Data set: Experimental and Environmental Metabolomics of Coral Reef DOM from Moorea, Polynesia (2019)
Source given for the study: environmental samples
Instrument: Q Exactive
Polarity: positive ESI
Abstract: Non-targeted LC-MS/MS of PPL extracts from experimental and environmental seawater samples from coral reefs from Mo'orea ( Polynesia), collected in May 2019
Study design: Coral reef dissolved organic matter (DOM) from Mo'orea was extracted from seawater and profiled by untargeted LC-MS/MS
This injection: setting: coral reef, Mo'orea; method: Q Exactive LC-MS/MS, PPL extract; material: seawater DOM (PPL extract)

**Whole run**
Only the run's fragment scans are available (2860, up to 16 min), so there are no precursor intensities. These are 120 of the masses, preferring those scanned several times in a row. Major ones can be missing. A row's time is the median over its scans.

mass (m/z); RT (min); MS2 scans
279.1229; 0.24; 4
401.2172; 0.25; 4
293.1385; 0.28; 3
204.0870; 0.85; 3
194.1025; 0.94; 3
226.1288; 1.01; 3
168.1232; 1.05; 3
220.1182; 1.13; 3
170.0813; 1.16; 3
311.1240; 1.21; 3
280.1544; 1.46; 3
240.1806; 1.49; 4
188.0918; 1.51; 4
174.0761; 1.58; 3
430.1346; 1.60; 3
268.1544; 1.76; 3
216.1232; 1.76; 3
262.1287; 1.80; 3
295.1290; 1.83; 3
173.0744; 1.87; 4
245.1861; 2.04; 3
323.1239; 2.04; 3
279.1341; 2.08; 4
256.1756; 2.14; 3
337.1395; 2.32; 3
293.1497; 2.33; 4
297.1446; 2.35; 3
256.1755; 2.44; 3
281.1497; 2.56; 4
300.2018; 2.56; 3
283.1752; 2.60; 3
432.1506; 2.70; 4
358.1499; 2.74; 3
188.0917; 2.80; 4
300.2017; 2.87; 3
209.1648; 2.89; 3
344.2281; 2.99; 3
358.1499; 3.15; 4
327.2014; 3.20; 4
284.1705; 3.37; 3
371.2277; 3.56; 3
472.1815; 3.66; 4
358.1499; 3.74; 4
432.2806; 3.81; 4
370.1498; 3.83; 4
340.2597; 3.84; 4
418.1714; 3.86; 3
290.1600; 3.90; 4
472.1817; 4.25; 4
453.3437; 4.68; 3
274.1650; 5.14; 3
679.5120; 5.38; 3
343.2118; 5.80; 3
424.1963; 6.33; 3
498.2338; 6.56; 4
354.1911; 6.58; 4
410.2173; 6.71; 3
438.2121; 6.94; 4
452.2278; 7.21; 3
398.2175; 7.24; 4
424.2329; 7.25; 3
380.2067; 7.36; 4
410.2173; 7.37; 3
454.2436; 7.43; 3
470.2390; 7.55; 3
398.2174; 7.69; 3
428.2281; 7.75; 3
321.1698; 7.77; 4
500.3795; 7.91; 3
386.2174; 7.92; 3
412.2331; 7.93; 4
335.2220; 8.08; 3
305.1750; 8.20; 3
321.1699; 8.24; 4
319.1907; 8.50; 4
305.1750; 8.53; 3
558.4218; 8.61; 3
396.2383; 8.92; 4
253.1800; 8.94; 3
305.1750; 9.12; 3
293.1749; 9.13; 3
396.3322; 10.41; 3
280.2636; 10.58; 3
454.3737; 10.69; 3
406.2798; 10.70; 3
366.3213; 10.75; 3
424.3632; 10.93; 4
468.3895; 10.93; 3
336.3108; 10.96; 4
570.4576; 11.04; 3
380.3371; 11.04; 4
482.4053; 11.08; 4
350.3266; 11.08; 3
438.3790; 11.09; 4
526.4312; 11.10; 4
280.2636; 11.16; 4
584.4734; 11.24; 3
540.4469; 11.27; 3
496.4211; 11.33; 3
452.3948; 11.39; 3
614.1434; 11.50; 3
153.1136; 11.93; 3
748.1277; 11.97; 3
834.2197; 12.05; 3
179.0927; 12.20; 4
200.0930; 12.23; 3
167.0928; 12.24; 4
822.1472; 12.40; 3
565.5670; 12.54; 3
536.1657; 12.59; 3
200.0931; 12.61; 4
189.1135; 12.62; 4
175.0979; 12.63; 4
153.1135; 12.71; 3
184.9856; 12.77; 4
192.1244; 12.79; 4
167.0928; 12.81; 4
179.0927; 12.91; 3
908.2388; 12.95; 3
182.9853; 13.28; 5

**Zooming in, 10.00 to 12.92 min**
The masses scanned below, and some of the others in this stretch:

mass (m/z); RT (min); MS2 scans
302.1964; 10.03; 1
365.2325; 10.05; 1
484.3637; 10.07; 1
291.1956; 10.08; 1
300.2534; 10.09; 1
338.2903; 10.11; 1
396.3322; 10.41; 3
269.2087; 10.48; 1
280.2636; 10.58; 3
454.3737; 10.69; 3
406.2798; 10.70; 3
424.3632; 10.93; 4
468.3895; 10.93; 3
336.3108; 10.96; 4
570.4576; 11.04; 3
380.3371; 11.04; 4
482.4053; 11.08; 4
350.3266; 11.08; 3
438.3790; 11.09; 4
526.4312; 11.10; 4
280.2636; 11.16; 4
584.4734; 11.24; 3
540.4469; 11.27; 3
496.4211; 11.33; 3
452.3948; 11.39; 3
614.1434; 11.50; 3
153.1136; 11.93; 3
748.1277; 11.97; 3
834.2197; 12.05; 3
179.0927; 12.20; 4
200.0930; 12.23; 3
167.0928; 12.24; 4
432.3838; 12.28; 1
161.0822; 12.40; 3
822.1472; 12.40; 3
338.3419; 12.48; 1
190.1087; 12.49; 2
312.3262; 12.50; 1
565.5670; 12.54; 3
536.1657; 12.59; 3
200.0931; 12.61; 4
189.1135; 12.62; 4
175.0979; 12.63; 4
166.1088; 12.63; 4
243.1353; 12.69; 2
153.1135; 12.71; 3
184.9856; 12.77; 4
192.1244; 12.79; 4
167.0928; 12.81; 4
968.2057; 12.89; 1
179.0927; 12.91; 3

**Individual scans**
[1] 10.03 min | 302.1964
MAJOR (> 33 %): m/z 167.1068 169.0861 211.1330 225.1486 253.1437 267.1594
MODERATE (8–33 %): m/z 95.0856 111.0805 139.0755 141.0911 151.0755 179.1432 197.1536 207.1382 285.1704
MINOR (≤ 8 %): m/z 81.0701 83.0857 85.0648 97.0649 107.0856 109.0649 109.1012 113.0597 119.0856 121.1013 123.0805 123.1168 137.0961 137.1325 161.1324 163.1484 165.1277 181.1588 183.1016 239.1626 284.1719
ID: Ion formula C15H28NO5+; adduct and structure open. (p = 1.00).
Peak assignments:
285.1704 C15H25O5+
267.1594 C15H23O4+
253.1437 C14H21O4+
225.1486 C13H21O3+
211.1330 C12H19O3+
207.1382 C13H19O2+
197.1536 C12H21O2+
183.1016 C10H15O3+
179.1432 C12H19O+
169.0861 C9H13O3+
167.1068 C10H15O2+
165.1277 C11H17O+
163.1484 C12H19+
151.0755 C9H11O2+
141.0911 C8H13O2+
139.0755 C8H11O2+
137.1325 C10H17+
123.1168 C9H15+
123.0805 C8H11O+
121.1013 C9H13+
111.0805 C7H11O+
109.1012 C8H13+
109.0649 C7H9O+
107.0856 C8H11+
97.0649 C6H9O+
95.0856 C7H11+
83.0857 C6H11+
81.0701 C6H9+

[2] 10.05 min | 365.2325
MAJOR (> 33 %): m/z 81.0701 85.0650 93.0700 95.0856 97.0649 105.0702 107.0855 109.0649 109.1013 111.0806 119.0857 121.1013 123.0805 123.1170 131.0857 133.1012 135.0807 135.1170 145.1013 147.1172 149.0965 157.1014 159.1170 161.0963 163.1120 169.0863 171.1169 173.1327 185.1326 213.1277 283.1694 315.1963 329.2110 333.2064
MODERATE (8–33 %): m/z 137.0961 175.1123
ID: Ion formula C21H33O5+; adduct and structure open. Another ion of the same compound would help confirm this. (p = 0.98).
Peak assignments:
333.2064 C20H29O4+
329.2110 C21H29O3+
315.1963 C20H27O3+
283.1694 C19H23O2+
185.1326 C14H17+
175.1123 C12H15O+
173.1327 C13H17+
171.1169 C13H15+
169.0863 C9H13O3+
163.1120 C11H15O+
161.0963 C11H13O+
159.1170 C12H15+
157.1014 C12H13+
149.0965 C10H13O+
147.1172 C11H15+
145.1013 C11H13+
137.0961 C9H13O+
135.1170 C10H15+
135.0807 C9H11O+
133.1012 C10H13+
131.0857 C10H11+
123.1170 C9H15+
123.0805 C8H11O+
121.1013 C9H13+
119.0857 C9H11+
111.0806 C7H11O+
109.1013 C8H13+
109.0649 C7H9O+
107.0855 C8H11+
105.0702 C8H9+
97.0649 C6H9O+
95.0856 C7H11+
93.0700 C7H9+
85.0650 C5H9O+
81.0701 C6H9+

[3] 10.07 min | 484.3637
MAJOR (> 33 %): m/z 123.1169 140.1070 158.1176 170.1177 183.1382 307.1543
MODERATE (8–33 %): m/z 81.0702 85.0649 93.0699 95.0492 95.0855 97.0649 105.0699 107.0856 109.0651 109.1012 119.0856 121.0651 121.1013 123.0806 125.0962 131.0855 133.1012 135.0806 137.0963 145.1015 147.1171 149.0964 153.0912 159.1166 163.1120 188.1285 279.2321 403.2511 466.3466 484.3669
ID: Ion C27H50NO6+, likely [M+H]+ of C27H49NO6; structure open. (p = 0.83).
Peak assignments:
484.3669 precursor
279.2321 C18H31O2+
188.1285 C9H18NO3+
183.1382 C11H19O2+
170.1177 C9H16NO2+
163.1120 C11H15O+
159.1166 C12H15+
158.1176 C8H16NO2+
153.0912 C9H13O2+
149.0964 C10H13O+
147.1171 C11H15+
145.1015 C11H13+
140.1070 C8H14NO+
137.0963 C9H13O+
135.0806 C9H11O+
133.1012 C10H13+
131.0855 C10H11+
125.0962 C8H13O+
123.1169 C9H15+
123.0806 C8H11O+
121.1013 C9H13+
121.0651 C8H9O+
119.0856 C9H11+
109.1012 C8H13+
109.0651 C7H9O+
107.0856 C8H11+
105.0699 C8H9+
97.0649 C6H9O+
95.0855 C7H11+
95.0492 C6H7O+
93.0699 C7H9+
85.0649 C5H9O+
81.0702 C6H9+

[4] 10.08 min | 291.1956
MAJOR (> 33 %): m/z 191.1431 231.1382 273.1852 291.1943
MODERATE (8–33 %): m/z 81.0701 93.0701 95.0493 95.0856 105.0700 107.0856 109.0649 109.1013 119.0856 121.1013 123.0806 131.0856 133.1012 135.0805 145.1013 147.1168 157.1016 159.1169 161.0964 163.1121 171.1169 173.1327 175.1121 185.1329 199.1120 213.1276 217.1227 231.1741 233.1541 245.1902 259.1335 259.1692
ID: Ion formula C18H27O3+; adduct and structure open. (p = 1.00).
Peak assignments:
291.1943 precursor
273.1852 C18H25O2+
259.1692 C17H23O2+
245.1902 C17H25O+
233.1541 C15H21O2+
231.1741 C16H23O+
231.1382 C15H19O2+
217.1227 C14H17O2+
213.1276 C15H17O+
191.1431 C13H19O+
185.1329 C14H17+
175.1121 C12H15O+
173.1327 C13H17+
171.1169 C13H15+
163.1121 C11H15O+
161.0964 C11H13O+
159.1169 C12H15+
157.1016 C12H13+
147.1168 C11H15+
145.1013 C11H13+
135.0805 C9H11O+
133.1012 C10H13+
131.0856 C10H11+
123.0806 C8H11O+
121.1013 C9H13+
119.0856 C9H11+
109.1013 C8H13+
109.0649 C7H9O+
107.0856 C8H11+
105.0700 C8H9+
95.0856 C7H11+
95.0493 C6H7O+
93.0701 C7H9+
81.0701 C6H9+

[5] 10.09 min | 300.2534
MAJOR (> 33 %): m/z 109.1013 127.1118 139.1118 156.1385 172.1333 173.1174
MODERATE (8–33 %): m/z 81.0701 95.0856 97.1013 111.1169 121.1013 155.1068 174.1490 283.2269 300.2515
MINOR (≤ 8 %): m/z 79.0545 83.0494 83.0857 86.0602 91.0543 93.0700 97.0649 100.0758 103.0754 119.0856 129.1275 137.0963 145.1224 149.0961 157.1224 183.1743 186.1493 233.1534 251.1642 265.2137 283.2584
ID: Ion formula C17H34NO3+; adduct and structure open. (p = 0.99).
Peak assignments:
300.2515 precursor
283.2269 C17H31O3+
174.1490 C9H20NO2+
173.1174 C9H17O3+
172.1333 C9H18NO2+
156.1385 C9H18NO+
155.1068 C9H15O2+
139.1118 C9H15O+
137.0963 C9H13O+
127.1118 C8H15O+
121.1013 C9H13+
119.0856 C9H11+
111.1169 C8H15+
109.1013 C8H13+
100.0758 C5H10NO+
97.1013 C7H13+
97.0649 C6H9O+
95.0856 C7H11+
93.0700 C7H9+
81.0701 C6H9+

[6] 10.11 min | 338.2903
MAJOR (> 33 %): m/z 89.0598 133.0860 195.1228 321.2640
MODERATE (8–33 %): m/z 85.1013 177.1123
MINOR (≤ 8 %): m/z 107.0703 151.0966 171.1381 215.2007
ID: Ion C17H40NO5+, likely [M+NH4]+ of C17H36O5; structure open. (p = 1.00). Class: Organooxygen compounds.
Peak assignments:
321.2640 C17H37O5+
195.1228 C8H19O5+
151.0966 C6H15O4+
107.0703 C4H11O3+
85.1013 C6H13+
Candidates for C17H36O5 [M+NH4]+, with the chance of each:
2-[2-[2-(2-nonoxyethoxy)ethoxy]ethoxy]ethanol, CCCCCCCCCOCCOCCOCCOCCO 34%
2-[2-[2-[2-(7-methyloctoxy)ethoxy]ethoxy]ethoxy]ethanol, CC(C)CCCCCCOCCOCCOCCOCCO 6%
not listed 60%

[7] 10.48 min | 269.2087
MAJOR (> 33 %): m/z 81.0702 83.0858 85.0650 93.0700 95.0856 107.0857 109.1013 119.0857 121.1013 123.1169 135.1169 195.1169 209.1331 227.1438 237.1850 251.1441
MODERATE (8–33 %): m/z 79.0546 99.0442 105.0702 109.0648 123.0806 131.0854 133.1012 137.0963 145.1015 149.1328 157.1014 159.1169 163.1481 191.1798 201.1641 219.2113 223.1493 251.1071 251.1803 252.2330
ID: Ion C14H30NaO3+, likely [M+Na]+ of C14H30O3; structure open. Another ion of the same compound would help confirm this. (p = 0.81).
Peak assignments:
191.1798 C14H23+
163.1481 C12H19+
149.1328 C11H17+
135.1169 C10H15+
123.1169 C9H15+
121.1013 C9H13+
109.1013 C8H13+
107.0857 C8H11+
95.0856 C7H11+
93.0700 C7H9+
85.0650 C5H9O+
83.0858 C6H11+
81.0702 C6H9+
79.0546 C6H7+

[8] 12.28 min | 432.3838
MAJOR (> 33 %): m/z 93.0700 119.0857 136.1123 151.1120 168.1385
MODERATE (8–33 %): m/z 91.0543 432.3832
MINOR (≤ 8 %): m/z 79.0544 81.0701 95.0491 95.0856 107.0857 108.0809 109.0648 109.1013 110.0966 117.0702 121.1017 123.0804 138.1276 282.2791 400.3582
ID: Ion C28H50NO2+, likely [M+H]+ of C28H49NO2; structure open. (p = 0.73).
Peak assignments:
432.3832 precursor
400.3582 C27H46NO+
168.1385 C10H18NO+
151.1120 C10H15O+
138.1276 C9H16N+
136.1123 C9H14N+
119.0857 C9H11+
109.0648 C7H9O+
95.0856 C7H11+
93.0700 C7H9+
91.0543 C7H7+

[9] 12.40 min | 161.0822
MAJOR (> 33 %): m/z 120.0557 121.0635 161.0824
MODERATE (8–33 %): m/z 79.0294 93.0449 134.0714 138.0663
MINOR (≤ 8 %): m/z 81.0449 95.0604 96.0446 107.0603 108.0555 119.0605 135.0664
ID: Ion formula C8H9N4+; adduct and structure open. (p = 1.00).
Peak assignments:
161.0824 precursor
134.0714 C7H8N3+
121.0635 C6H7N3+•
120.0557 C6H6N3+
119.0605 C7H7N2+
93.0449 C5H5N2+
79.0294 C4H3N2+

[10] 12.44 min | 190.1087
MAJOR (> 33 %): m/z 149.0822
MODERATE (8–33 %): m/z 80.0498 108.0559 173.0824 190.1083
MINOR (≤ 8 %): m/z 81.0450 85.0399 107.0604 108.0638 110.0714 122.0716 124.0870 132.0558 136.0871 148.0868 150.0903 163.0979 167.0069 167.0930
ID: Ion formula C9H12N5+; adduct and structure open. (p = 0.99).
Peak assignments:
190.1083 precursor
173.0824 C9H9N4+
163.0979 C8H11N4+
149.0822 C7H9N4+
148.0868 C8H10N3+
132.0558 C7H6N3+
124.0870 C6H10N3+
122.0716 C6H8N3+
108.0559 C5H6N3+
107.0604 C6H7N2+
80.0498 C5H6N+

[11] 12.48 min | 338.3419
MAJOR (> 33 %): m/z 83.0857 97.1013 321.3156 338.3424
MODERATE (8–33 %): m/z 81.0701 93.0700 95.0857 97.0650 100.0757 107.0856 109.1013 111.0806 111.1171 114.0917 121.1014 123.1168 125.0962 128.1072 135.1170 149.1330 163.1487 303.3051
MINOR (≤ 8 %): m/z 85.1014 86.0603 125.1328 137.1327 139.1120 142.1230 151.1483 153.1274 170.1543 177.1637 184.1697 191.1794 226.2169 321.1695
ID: Ion C22H44NO+, likely [M+H]+ of C22H43NO; structure open. (p = 0.96). Class: Fatty Acyls.
Peak assignments:
338.3424 precursor
321.3156 C22H41O+
303.3051 C22H39+
226.2169 C14H28NO+
184.1697 C11H22NO+
177.1637 C13H21+
170.1543 C10H20NO+
163.1487 C12H19+
153.1274 C10H17O+
151.1483 C11H19+
149.1330 C11H17+
142.1230 C8H16NO+
139.1120 C9H15O+
137.1327 C10H17+
135.1170 C10H15+
128.1072 C7H14NO+
125.1328 C9H17+
125.0962 C8H13O+
123.1168 C9H15+
121.1014 C9H13+
114.0917 C6H12NO+
111.1171 C8H15+
111.0806 C7H11O+
109.1013 C8H13+
107.0856 C8H11+
100.0757 C5H10NO+
97.1013 C7H13+
97.0650 C6H9O+
95.0857 C7H11+
93.0700 C7H9+
86.0603 C4H8NO+
85.1014 C6H13+
83.0857 C6H11+
81.0701 C6H9+

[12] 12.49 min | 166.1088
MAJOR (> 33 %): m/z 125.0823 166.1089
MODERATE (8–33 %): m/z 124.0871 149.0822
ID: Ion formula C7H12N5+; adduct and structure open. (p = 1.00).
Peak assignments:
166.1089 precursor
149.0822 C7H9N4+
125.0823 C5H9N4+
124.0871 C6H10N3+

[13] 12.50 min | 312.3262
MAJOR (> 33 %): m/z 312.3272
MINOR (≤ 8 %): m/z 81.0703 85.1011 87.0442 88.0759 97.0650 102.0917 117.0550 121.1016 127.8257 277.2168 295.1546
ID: Ion C20H42NO+, likely [M+H]+ of C20H41NO; structure open. (p = 0.92).
Peak assignments:
312.3272 precursor
121.1016 C9H13+
102.0917 C5H12NO+
97.0650 C6H9O+
88.0759 C4H10NO+
85.1011 C6H13+
81.0703 C6H9+
Candidates for C20H41NO [M+H]+, with the chance of each:
Icosanamide, CCCCCCCCCCCCCCCCCCCC(N)=O 39%
4-hexadecylmorpholine, CCCCCCCCCCCCCCCCN1CCOCC1 26%
not listed 35%

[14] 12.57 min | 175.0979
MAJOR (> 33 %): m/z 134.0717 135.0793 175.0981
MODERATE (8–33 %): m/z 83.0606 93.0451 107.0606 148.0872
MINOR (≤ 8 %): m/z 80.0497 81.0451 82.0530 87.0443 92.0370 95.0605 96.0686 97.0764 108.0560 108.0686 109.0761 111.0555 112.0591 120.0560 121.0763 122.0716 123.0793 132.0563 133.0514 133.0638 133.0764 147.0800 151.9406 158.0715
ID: Ion formula C9H11N4+; adduct and structure open. (p = 0.97).
Peak assignments:
175.0981 precursor
158.0715 C9H8N3+
148.0872 C8H10N3+
135.0793 C7H9N3+•
134.0717 C7H8N3+
122.0716 C6H8N3+
121.0763 C7H9N2+
107.0606 C6H7N2+
95.0605 C5H7N2+
93.0451 C5H5N2+
83.0606 C4H7N2+
81.0451 C4H5N2+
80.0497 C5H6N+

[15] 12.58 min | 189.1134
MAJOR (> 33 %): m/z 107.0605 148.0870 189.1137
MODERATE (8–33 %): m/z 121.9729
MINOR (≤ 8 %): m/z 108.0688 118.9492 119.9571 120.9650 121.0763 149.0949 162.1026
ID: Ion formula C10H13N4+; adduct and structure open. (p = 0.99).
Peak assignments:
189.1137 precursor
148.0870 C8H10N3+
107.0605 C6H7N2+

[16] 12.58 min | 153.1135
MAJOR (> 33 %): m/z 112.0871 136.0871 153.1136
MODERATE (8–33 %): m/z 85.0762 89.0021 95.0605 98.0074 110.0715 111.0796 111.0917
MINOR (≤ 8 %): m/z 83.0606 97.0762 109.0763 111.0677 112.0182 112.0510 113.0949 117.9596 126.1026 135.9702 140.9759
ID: Ion formula C7H13N4+; adduct and structure open. (p = 1.00).
Peak assignments:
153.1136 precursor
136.0871 C7H10N3+
112.0871 C5H10N3+
111.0917 C6H11N2+
110.0715 C5H8N3+
109.0763 C6H9N2+
95.0605 C5H7N2+
85.0762 C4H9N2+

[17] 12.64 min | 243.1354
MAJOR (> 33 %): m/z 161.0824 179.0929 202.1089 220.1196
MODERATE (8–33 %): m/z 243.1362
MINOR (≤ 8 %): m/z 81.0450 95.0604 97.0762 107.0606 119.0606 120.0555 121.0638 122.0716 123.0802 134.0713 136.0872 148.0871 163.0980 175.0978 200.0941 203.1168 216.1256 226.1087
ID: Ion formula C12H15N6+; adduct and structure open. Another ion of the same compound would help confirm this. (p = 0.97).
Peak assignments:
243.1362 precursor
202.1089 C10H12N5+
163.0980 C8H11N4+
161.0824 C8H9N4+
120.0555 C6H6N3+

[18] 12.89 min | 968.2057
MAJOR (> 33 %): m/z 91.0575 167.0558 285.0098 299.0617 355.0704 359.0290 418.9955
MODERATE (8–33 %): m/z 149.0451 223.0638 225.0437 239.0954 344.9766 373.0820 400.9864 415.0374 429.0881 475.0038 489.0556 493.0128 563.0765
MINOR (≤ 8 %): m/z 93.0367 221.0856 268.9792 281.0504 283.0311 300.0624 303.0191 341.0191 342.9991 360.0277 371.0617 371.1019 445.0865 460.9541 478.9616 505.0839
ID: Reads as siloxane background ion. (p = 0.95)

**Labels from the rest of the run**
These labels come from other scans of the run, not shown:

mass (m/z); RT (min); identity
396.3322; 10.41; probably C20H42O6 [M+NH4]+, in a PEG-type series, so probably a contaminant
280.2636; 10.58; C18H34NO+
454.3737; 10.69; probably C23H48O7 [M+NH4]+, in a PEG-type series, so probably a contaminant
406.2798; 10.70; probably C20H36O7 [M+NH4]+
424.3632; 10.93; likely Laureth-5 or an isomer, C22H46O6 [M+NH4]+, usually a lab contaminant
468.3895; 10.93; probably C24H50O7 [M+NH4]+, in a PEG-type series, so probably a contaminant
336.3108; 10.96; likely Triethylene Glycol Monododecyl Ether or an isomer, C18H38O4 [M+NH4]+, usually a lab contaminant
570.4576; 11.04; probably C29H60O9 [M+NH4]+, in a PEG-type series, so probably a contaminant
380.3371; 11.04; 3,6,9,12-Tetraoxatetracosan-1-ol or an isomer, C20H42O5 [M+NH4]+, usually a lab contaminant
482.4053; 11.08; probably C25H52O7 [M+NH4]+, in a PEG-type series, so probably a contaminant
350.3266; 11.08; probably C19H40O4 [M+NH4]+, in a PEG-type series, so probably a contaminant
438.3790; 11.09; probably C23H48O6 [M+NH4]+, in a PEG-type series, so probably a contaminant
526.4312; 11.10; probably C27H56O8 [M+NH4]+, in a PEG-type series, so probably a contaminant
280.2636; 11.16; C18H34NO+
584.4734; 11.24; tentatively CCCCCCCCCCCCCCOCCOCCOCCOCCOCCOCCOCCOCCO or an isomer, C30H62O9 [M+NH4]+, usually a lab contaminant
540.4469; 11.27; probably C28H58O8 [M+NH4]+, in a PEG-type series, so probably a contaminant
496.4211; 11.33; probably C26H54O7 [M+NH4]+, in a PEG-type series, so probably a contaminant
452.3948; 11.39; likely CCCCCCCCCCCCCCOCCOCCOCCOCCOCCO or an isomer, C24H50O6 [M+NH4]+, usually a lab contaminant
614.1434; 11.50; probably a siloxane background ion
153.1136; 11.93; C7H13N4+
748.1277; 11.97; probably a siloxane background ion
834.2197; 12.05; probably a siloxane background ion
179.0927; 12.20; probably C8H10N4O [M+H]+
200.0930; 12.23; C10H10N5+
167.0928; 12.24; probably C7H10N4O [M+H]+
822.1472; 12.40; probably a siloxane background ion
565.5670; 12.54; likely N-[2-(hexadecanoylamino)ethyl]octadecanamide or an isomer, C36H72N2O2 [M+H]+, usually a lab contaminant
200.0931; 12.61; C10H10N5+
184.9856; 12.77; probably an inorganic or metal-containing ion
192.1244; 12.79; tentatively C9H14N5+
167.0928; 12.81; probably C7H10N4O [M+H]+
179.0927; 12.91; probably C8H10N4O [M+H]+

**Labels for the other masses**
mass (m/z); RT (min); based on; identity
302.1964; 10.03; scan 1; C15H28NO5+
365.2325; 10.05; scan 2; probably C21H33O5+
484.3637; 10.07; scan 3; probably C27H49NO6 [M+H]+
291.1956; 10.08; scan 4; C18H27O3+
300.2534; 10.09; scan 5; C17H34NO3+
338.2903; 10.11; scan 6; probably C17H36O5 [M+NH4]+
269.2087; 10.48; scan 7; probably C14H30O3 [M+Na]+
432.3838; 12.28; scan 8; probably C28H49NO2 [M+H]+
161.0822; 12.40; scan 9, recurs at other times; C8H9N4+ (perhaps background, or a peak's tail)
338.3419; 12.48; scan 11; probably C22H43NO [M+H]+
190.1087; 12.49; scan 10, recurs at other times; C9H12N5+ (perhaps background, or a peak's tail)
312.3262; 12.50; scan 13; probably C20H41NO [M+H]+
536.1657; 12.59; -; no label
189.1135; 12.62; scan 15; C10H13N4+
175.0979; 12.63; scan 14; C9H11N4+
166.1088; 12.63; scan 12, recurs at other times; C7H12N5+ (perhaps background, or a peak's tail)
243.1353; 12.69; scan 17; probably C12H15N6+
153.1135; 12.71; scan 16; C7H13N4+
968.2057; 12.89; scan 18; probably a siloxane background ion